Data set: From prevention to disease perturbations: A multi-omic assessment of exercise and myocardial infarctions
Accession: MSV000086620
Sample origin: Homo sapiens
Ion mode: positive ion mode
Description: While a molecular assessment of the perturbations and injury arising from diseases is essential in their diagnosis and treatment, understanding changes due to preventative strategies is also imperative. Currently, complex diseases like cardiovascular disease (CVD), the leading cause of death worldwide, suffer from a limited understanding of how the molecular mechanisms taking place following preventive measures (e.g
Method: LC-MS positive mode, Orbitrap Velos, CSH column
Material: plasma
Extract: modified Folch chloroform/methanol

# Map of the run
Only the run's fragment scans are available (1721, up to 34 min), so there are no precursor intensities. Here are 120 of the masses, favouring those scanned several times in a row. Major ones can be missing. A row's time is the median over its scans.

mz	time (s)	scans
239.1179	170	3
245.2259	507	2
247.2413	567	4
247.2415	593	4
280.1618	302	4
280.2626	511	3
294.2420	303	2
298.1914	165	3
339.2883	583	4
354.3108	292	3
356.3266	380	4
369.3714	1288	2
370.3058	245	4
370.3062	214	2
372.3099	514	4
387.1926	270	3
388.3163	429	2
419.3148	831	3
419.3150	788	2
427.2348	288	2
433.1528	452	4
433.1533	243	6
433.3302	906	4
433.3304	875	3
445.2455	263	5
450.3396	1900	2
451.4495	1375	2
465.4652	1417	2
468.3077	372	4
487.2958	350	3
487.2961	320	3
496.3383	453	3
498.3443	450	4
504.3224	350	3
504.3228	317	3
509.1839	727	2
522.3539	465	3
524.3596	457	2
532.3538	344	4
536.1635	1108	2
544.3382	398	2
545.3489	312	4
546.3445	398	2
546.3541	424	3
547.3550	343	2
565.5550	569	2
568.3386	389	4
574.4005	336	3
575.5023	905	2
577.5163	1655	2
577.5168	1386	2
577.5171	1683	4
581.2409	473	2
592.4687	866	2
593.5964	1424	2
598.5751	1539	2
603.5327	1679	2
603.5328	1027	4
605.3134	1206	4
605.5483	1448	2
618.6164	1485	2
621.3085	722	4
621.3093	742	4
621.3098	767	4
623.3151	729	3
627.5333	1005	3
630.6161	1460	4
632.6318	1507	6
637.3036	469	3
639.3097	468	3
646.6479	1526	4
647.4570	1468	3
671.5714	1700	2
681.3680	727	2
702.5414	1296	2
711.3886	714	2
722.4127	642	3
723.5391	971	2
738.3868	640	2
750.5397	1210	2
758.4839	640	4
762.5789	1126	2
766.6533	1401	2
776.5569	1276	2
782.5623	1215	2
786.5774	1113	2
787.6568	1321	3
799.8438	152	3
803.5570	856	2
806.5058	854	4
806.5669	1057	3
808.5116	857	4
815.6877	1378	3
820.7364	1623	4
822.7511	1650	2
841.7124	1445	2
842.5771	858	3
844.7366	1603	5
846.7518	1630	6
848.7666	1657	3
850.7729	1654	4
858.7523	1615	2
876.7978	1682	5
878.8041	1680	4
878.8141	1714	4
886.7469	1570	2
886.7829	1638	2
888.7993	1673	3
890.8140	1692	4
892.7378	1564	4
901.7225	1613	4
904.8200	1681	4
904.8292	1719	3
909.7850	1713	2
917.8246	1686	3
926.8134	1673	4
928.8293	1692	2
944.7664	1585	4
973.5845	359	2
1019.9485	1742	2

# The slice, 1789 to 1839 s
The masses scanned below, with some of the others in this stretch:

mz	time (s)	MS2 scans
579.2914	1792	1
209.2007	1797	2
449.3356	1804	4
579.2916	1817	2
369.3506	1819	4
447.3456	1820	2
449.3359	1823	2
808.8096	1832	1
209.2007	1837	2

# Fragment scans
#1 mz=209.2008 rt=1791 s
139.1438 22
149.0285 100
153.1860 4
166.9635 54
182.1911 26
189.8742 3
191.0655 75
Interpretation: Ion formula C13H25N2+; adduct and structure open. This scan alone may not settle the call. Much of the strong signal is not assigned to this ion.

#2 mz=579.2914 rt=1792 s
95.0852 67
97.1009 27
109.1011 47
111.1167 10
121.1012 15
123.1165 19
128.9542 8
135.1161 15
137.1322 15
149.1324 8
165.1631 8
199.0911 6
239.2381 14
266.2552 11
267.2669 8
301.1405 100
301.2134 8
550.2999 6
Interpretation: Best ion formula, uncertain: C32H44NaO8+.
Annotated peaks: 95.0852: C7H11+; 97.1009: C7H13+; 109.1011: C8H13+; 111.1167: C8H15+; 121.1012: C9H13+; 123.1165: C9H15+; 135.1161: C10H15+; 137.1322: C10H17+; 149.1324: C11H17+; 165.1631: C12H21+; 267.2669: C18H35O+; 301.1405: C16H22NaO4+; 301.2134: C18H30NaO2+

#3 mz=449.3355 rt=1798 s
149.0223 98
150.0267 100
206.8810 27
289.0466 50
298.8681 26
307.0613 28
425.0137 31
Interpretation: Best ion formula, uncertain: C26H45N2O4+. This scan alone may not settle the call.

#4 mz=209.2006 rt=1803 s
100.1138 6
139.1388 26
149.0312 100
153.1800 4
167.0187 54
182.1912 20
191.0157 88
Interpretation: Ion formula C13H25N2+; adduct and structure open. This scan alone may not settle the call. Much of the strong signal is not assigned to this ion.

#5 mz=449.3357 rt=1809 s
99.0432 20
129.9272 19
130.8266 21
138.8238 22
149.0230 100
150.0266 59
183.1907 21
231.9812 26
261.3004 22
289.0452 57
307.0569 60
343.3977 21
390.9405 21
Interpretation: Best ion formula, uncertain: C26H45N2O4+. This scan alone may not settle the call.

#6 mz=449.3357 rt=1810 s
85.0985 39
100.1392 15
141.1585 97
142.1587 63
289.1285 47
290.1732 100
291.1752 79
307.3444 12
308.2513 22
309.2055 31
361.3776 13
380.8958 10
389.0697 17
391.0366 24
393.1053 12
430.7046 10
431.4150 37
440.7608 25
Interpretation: Best ion formula, uncertain: C26H45N2O4+. This scan alone may not settle the call.

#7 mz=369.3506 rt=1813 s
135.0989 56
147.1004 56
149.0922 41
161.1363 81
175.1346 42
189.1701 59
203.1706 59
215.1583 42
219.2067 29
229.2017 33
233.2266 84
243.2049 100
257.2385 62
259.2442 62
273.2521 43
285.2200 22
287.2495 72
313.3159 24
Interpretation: Ion formula C27H45+; adduct and structure open. This scan alone may not settle the call. Much of the strong signal is not assigned to this ion.

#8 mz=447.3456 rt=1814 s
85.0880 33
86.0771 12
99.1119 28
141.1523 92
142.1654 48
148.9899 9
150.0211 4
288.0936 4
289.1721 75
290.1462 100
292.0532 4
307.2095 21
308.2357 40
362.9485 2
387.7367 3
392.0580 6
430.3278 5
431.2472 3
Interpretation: Best ion formula, uncertain: C28H47O4+. This scan alone may not settle the call. Much of the strong signal is not assigned to this ion.

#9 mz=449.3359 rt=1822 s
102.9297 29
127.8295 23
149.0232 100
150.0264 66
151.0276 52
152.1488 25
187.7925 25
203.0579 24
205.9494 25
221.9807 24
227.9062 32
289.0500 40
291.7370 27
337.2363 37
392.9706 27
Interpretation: Best ion formula, uncertain: C26H45N2O4+. This scan alone may not settle the call.

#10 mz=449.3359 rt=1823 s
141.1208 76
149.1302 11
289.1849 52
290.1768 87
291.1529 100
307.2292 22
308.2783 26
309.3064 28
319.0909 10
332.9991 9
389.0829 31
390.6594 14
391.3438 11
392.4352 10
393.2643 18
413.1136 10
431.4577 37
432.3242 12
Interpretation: Best ion formula, uncertain: C26H45N2O4+. This scan alone may not settle the call. Much of the strong signal is not assigned to this ion.

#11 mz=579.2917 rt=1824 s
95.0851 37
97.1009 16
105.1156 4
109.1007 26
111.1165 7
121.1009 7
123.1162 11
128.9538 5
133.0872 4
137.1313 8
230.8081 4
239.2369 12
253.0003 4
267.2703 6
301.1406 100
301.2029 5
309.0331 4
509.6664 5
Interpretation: Best ion formula, uncertain: C32H44NaO8+.
Annotated peaks: 95.0851: C7H11+; 97.1009: C7H13+; 109.1007: C8H13+; 111.1165: C8H15+; 121.1009: C9H13+; 123.1162: C9H15+; 239.2369: C16H31O+; 301.1406: C16H22NaO4+

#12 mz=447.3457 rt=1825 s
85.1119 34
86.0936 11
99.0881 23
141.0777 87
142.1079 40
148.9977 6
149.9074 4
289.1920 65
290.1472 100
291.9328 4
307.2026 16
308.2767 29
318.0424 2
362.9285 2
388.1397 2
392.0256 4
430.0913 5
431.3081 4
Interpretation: Best ion formula, uncertain: C28H47O4+. This scan alone may not settle the call. Much of the strong signal is not assigned to this ion.

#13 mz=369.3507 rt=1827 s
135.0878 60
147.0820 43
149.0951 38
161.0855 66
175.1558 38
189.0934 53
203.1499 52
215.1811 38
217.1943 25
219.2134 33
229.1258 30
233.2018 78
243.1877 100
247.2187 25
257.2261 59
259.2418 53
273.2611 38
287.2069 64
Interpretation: Ion formula C27H45+; adduct and structure open. This scan alone may not settle the call. Much of the strong signal is not assigned to this ion.

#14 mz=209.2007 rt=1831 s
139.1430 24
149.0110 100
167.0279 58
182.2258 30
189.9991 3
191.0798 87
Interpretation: Likely siloxane background ion. This scan alone may not settle the call.

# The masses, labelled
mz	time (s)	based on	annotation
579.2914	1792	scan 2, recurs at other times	tentatively C32H44NaO8+ (perhaps background, or a peak's tail)
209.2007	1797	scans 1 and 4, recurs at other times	probably C13H25N2+ (the spectrum may be mixed) (perhaps background, or a peak's tail)
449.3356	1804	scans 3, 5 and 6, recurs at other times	tentatively C26H45N2O4+ (perhaps background, or a peak's tail)
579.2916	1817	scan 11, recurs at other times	tentatively C32H44NaO8+ (perhaps background, or a peak's tail)
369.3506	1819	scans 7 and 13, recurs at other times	probably C27H45+ (the spectrum may be mixed) (perhaps background, or a peak's tail)
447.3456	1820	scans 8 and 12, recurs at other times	tentatively C28H47O4+ (the spectrum may be mixed) (perhaps background, or a peak's tail)
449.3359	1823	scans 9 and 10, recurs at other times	tentatively C26H45N2O4+ (perhaps background, or a peak's tail)
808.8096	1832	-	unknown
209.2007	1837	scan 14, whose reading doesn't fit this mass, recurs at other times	unknown (perhaps background, or a peak's tail)